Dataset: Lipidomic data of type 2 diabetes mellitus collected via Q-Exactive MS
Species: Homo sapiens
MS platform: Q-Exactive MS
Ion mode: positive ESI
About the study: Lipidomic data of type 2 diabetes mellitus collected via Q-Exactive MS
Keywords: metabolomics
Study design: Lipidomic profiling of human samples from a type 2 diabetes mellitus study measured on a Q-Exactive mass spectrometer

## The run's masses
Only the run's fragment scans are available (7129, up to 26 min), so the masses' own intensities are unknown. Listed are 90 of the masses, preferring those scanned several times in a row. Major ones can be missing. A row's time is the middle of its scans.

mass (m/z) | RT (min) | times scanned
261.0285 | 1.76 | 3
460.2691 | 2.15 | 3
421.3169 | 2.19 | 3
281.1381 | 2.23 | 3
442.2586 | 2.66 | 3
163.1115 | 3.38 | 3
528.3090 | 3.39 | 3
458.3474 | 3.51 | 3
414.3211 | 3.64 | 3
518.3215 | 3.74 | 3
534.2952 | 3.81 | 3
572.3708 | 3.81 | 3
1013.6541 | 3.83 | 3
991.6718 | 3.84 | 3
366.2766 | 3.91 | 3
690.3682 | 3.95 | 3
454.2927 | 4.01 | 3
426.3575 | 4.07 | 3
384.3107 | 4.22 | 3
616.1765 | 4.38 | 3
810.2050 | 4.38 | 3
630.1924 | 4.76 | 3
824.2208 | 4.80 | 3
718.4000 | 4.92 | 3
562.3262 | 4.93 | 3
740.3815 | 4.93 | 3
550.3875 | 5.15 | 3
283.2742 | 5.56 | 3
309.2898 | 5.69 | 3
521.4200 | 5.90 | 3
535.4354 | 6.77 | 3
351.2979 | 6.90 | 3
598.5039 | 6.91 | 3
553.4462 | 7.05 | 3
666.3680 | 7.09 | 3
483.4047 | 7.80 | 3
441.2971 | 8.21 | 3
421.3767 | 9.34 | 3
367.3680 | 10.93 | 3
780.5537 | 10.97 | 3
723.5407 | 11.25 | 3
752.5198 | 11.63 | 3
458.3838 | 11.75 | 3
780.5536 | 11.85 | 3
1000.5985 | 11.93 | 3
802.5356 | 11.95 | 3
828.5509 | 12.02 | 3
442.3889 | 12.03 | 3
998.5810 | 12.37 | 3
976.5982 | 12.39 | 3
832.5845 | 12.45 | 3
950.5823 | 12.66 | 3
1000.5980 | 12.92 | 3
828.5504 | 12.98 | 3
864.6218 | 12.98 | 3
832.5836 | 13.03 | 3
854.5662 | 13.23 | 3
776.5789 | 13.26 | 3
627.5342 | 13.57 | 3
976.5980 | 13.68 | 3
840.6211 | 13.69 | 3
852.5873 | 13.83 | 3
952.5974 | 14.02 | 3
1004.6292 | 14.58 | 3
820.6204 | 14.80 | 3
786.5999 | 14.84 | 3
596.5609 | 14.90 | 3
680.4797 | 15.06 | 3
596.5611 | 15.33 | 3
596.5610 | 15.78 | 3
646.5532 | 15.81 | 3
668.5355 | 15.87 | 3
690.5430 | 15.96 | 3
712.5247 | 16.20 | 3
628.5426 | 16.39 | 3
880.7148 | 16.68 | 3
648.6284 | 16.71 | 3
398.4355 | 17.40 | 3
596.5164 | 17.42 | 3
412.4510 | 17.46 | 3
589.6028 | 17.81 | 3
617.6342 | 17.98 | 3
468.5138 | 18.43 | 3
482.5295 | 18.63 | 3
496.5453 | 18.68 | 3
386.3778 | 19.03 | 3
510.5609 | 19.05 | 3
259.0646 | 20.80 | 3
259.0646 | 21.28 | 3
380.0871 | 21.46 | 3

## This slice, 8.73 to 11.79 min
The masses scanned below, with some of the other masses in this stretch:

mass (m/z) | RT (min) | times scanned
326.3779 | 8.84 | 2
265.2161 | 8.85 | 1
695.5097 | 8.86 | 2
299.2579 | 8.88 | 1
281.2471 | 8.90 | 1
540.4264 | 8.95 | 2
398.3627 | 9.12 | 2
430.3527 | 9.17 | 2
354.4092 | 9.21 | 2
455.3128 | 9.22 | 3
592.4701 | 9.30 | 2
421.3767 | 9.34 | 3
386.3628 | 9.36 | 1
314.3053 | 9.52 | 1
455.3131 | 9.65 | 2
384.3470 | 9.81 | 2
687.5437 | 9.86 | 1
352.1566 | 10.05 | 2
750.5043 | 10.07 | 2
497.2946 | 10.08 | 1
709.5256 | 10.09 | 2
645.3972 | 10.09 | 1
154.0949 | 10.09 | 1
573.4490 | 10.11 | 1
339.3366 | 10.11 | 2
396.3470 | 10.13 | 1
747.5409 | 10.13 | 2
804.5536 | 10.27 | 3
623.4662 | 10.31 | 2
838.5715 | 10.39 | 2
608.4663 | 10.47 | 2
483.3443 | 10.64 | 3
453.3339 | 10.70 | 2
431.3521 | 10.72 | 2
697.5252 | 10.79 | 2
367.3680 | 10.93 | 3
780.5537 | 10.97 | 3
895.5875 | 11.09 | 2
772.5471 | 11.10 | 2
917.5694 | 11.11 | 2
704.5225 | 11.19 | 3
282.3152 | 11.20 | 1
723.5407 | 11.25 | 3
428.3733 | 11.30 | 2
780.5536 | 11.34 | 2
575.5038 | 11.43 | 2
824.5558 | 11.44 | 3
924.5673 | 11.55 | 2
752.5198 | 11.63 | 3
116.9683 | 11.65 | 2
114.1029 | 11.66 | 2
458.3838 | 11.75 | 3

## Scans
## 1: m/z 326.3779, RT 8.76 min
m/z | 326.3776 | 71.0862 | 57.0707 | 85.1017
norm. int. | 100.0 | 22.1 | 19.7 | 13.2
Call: Ion formula C22H48N+; adduct and structure open. (p = 0.99).
Peaks:
  326.3776 precursor
  85.1017 C6H13+
  71.0862 C5H11+
  57.0707 C4H9+

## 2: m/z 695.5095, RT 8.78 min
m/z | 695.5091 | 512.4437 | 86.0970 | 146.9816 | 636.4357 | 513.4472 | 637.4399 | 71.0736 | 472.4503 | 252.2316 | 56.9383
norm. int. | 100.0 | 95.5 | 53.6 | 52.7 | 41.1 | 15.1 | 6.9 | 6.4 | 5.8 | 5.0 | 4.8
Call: Likely formula C37H73N2O6P ([M+Na]+, ion C37H73N2NaO6P+). (p = 1.00).
Peaks:
  695.5091 precursor
  512.4437 C32H59NNaO2+
  472.4503 C30H59NNaO+
  146.9816 C2H5NaO4P+
  86.0970 C5H12N+

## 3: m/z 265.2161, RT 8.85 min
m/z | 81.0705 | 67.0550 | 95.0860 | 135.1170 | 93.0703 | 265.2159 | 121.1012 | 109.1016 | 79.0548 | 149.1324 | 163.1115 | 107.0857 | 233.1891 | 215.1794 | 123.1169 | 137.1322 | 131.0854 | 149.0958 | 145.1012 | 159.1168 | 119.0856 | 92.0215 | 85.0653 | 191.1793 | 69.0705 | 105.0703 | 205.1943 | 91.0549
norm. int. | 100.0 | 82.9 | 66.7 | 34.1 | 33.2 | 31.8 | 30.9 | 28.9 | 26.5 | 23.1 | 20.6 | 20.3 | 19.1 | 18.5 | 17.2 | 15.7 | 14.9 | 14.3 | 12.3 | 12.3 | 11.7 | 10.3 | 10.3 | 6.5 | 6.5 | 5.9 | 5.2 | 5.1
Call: Ion formula C17H29O2+; adduct and structure open. (p = 1.00). Likely class: Fatty Acyls.
Peaks:
  265.2159 precursor
  215.1794 C16H23+
  191.1793 C14H23+ (loss of C3H6O2)
  163.1115 C11H15O+
  149.1324 C11H17+
  149.0958 C10H13O+
  145.1012 C11H13+
  137.1322 C10H17+
  135.1170 C10H15+
  131.0854 C10H11+
  123.1169 C9H15+
  121.1012 C9H13+
  119.0856 C9H11+
  109.1016 C8H13+
  107.0857 C8H11+
  105.0703 C8H9+
  95.0860 C7H11+
  93.0703 C7H9+
  91.0549 C7H7+
  85.0653 C5H9O+
  81.0705 C6H9+
  79.0548 C6H7+
  69.0705 C5H9+
  67.0550 C5H7+

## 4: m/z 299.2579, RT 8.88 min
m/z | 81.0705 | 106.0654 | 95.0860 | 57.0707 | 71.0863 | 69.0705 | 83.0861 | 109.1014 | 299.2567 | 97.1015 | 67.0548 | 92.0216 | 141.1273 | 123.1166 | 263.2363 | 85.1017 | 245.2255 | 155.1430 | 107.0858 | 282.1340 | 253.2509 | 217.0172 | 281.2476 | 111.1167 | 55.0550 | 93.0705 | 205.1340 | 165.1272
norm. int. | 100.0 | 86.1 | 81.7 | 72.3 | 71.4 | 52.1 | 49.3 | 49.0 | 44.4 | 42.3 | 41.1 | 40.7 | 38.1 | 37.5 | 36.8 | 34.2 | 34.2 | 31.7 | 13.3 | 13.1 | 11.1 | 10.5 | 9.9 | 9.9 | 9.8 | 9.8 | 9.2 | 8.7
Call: Ion formula C18H35O3+; adduct and structure open. (p = 1.00).
Peaks:
  299.2567 precursor
  281.2476 C18H33O2+ (loss of H2O)
  155.1430 C10H19O+
  141.1273 C9H17O+
  123.1166 C9H15+
  111.1167 C8H15+
  109.1014 C8H13+
  107.0858 C8H11+
  97.1015 C7H13+
  95.0860 C7H11+
  93.0705 C7H9+
  85.1017 C6H13+
  83.0861 C6H11+
  81.0705 C6H9+
  71.0863 C5H11+
  69.0705 C5H9+
  67.0548 C5H7+
  57.0707 C4H9+
  55.0550 C4H7+
Chance of each structure:
  FA 18:1+1O, CCCCCCCCC1OC1CCCCCCCC(=O)O as [M+H]+ 0.25
  9,10-Dihydroxystearic acid, CCCCCCCCC(O)C(O)CCCCCCCC(=O)O as [M+H-H2O]+ 0.05
  not listed 0.70

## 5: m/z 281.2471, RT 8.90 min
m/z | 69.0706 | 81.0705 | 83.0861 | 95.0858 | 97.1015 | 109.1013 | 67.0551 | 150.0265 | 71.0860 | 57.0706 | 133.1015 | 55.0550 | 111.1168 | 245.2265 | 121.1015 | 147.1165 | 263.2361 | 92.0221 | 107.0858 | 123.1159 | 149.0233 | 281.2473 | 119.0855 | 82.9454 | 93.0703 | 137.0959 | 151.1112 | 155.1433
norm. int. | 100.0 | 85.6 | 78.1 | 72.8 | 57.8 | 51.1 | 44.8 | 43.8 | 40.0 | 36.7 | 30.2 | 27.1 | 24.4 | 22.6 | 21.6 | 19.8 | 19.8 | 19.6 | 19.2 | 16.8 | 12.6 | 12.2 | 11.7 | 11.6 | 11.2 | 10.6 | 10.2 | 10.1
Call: Ion formula C18H33O2+; adduct and structure open. (p = 1.00). Likely class: Fatty Acyls.
Peaks:
  281.2473 precursor
  245.2265 C18H29+ (loss of 2 H2O)
  155.1433 C10H19O+
  151.1112 C10H15O+
  147.1165 C11H15+
  137.0959 C9H13O+
  133.1015 C10H13+
  121.1015 C9H13+
  119.0855 C9H11+
  111.1168 C8H15+
  109.1013 C8H13+
  107.0858 C8H11+
  97.1015 C7H13+
  95.0858 C7H11+
  93.0703 C7H9+
  83.0861 C6H11+
  81.0705 C6H9+
  71.0860 C5H11+
  69.0706 C5H9+
  67.0551 C5H7+
  57.0706 C4H9+
  55.0550 C4H7+

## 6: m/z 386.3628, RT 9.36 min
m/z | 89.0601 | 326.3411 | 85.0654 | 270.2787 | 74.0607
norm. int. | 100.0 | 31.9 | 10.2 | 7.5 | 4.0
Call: Ion formula C23H48NO3+; adduct and structure open. (p = 0.95).
Peaks:
  85.0654 C5H9O+
  74.0607 C3H8NO+

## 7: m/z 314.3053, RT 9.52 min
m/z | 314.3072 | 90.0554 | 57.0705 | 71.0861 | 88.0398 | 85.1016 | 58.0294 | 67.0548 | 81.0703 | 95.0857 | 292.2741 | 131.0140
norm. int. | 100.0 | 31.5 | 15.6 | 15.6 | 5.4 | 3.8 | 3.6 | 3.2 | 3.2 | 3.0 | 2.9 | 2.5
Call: Likely formula C19H39NO2 ([M+H]+, ion C19H40NO2+). (p = 0.71).
Peaks:
  314.3072 precursor
  95.0857 C7H11+
  90.0554 C3H8NO2+
  88.0398 C3H6NO2+
  85.1016 C6H13+
  81.0703 C6H9+
  71.0861 C5H11+
  67.0548 C5H7+
  58.0294 C2H4NO+
  57.0705 C4H9+

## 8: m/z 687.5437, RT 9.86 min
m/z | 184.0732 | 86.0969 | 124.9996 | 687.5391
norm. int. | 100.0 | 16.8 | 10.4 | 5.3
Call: [M+H]+ of SM 33:2;O2, C38H75N2O6P (rule-based lipid annotation).
Peaks:
  687.5391 precursor
  184.0732 C5H15NO4P+
  124.9996 C2H6O4P+
  86.0969 C5H12N+

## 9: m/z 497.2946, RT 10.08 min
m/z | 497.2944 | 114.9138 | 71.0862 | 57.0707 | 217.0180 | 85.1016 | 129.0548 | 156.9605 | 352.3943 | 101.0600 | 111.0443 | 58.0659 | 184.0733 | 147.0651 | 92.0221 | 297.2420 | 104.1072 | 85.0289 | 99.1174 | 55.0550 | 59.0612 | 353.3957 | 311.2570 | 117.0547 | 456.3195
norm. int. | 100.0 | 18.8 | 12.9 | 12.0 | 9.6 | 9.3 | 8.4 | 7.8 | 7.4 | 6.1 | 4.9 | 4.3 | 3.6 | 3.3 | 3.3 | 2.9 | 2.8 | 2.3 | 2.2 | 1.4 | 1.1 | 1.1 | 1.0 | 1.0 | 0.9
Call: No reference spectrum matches. No confident formula. Fragments with one fitting formula: 129.0548 C6H9O3+, 117.0547 C5H9O3+, 111.0443 C6H7O2+, 104.1072 C5H14NO+, 101.0600 C5H9O2+, 99.1174 C7H15+, 85.1016 C6H13+, 85.0289 C4H5O2+, 71.0862 C5H11+.

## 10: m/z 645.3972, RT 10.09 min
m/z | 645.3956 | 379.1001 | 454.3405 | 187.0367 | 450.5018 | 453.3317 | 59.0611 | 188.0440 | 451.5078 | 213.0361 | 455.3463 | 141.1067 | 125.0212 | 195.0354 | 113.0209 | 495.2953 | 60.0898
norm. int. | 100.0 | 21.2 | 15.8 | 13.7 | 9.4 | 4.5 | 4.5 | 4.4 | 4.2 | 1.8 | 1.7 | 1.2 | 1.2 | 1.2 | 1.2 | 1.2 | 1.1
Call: Best ion formula, uncertain: C35H58NaO9+. (p = 0.66).
Peaks:
  645.3956 precursor
  379.1001 C16H20NaO9+
  188.0440 C9H9NaO3+•
  187.0367 C9H8NaO3+
  125.0212 C4H6NaO3+
  113.0209 C3H6NaO3+

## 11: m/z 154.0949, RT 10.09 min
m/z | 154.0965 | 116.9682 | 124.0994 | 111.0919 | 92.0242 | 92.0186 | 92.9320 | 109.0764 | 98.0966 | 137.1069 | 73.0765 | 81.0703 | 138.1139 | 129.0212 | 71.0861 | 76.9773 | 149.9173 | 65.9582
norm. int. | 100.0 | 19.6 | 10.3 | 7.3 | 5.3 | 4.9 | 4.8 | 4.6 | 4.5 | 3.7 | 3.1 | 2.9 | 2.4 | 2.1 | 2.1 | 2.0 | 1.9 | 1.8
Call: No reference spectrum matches. No confident formula. Fragments with one fitting formula: 73.0765 C3H9N2+.

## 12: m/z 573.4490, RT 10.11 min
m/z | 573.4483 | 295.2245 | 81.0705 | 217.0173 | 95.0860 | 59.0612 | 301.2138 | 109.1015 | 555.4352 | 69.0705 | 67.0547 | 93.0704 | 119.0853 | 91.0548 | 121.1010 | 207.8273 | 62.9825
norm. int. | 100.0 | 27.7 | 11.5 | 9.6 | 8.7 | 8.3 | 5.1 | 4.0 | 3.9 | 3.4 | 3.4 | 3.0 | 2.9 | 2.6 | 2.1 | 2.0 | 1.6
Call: Best ion formula, uncertain: C34H62NaO5+.
Peaks:
  573.4483 precursor
  301.2138 C18H30NaO2+
  295.2245 C16H32NaO3+
  121.1010 C9H13+
  119.0853 C9H11+
  109.1015 C8H13+
  95.0860 C7H11+
  93.0704 C7H9+
  91.0548 C7H7+
  81.0705 C6H9+
  69.0705 C5H9+
  67.0547 C5H7+

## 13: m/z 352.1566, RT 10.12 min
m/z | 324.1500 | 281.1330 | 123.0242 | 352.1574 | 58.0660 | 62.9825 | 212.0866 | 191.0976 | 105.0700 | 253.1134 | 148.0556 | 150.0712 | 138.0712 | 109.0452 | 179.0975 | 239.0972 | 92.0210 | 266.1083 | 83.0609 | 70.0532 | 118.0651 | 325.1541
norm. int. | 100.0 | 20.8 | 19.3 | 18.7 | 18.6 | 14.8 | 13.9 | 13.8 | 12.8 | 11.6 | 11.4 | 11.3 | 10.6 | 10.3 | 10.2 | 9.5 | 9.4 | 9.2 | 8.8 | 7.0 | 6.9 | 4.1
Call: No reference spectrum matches. No confident formula. Fragments with one fitting formula: 118.0651 C8H8N+, 105.0700 C8H9+, 83.0609 C4H7N2+.

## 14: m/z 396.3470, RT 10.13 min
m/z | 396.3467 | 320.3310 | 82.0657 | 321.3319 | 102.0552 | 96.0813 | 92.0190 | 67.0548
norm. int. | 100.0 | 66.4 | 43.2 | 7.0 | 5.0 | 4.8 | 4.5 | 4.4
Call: Best ion formula, uncertain: C24H46NO3+.

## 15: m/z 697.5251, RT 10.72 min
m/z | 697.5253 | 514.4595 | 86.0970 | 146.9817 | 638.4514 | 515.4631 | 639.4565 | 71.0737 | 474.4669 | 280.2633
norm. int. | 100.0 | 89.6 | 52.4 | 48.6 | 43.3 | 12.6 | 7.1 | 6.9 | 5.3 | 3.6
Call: Ion formula C37H75N2NaO6P+; adduct and structure open. (p = 0.99).
Peaks:
  697.5253 precursor
  514.4595 C32H61NNaO2+
  146.9817 C2H5NaO4P+
  86.0970 C5H12N+

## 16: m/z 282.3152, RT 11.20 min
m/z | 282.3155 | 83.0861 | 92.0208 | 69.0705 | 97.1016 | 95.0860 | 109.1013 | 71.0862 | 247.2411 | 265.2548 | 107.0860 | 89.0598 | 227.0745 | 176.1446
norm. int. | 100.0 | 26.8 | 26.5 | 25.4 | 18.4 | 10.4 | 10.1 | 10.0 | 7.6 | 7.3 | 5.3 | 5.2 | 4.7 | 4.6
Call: Ion formula C19H40N+; adduct and structure open. (p = 1.00).
Peaks:
  282.3155 precursor
  109.1013 C8H13+
  97.1016 C7H13+
  95.0860 C7H11+
  83.0861 C6H11+
  71.0862 C5H11+
  69.0705 C5H9+

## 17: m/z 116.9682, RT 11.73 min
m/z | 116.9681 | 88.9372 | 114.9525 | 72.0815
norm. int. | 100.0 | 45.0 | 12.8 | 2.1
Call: Likely inorganic or metal-containing ion. (p = 0.80)

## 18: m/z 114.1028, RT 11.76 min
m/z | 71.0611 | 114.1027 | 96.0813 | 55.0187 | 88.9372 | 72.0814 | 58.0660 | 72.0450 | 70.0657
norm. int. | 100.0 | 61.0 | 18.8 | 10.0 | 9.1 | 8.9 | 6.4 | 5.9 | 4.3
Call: Likely formula C5H11N3 ([M+H]+, ion C5H12N3+). (p = 0.73).
Peaks:
  114.1027 precursor
  72.0814 C4H10N+ (loss of CH2N2)
  71.0611 C3H7N2+ (loss of C2H5N)
  70.0657 C4H8N+ (loss of CH4N2)
  58.0660 C3H8N+ (loss of C2H4N2)

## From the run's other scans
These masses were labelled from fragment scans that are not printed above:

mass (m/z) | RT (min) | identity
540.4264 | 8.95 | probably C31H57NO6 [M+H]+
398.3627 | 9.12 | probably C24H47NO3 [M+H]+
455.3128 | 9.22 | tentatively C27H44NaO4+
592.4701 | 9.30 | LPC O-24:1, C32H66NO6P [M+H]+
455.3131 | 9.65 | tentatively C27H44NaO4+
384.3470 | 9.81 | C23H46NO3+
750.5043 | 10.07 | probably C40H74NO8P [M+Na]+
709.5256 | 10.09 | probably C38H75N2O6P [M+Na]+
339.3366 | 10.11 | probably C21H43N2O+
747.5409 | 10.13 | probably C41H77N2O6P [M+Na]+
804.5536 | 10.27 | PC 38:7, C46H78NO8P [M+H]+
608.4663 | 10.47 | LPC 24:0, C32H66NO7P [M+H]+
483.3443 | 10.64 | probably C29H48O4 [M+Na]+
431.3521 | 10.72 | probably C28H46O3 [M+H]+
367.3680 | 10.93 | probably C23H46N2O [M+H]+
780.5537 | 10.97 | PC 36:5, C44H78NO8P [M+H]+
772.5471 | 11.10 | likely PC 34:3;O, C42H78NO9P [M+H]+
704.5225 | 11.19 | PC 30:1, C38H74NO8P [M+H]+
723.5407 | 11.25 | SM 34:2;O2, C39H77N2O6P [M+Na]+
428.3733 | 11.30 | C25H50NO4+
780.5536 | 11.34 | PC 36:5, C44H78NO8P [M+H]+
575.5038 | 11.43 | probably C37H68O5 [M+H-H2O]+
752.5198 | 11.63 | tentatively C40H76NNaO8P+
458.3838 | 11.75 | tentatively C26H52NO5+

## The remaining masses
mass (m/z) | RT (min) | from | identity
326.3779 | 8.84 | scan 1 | C22H48N+
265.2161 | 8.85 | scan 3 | C17H29O2+
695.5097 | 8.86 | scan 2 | probably C37H73N2O6P [M+Na]+
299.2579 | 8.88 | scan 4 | C18H35O3+
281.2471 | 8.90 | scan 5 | C18H33O2+
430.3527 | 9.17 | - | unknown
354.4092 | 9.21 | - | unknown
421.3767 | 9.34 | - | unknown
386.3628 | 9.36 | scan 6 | C23H48NO3+
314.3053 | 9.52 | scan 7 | probably C19H39NO2 [M+H]+
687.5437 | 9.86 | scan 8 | SM 33:2;O2, C38H75N2O6P [M+H]+
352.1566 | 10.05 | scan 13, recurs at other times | unknown (perhaps background, or a peak's tail)
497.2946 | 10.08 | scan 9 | unknown
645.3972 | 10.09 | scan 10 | tentatively C35H58NaO9+
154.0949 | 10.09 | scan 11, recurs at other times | unknown (perhaps background, or a peak's tail)
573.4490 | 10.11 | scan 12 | tentatively C34H62NaO5+
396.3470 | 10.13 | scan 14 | tentatively C24H46NO3+
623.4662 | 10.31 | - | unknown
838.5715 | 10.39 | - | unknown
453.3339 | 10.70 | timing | probably [M+Na]+ of the molecule that gives 431.3521 (C28H46O3)
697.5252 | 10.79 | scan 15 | C37H75N2NaO6P+
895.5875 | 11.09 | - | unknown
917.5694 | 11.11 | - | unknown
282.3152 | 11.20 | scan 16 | C19H40N+
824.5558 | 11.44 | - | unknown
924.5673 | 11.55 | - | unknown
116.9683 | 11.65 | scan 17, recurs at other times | probably an inorganic or metal-containing ion (perhaps background, or a peak's tail)
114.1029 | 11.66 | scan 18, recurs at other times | probably C5H11N3 [M+H]+ (perhaps background, or a peak's tail)

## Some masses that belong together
- At 10.72 min, 2 masses probably come from one molecule, C28H46O3: 431.3521 [M+H]+ and 453.3339 [M+Na]+.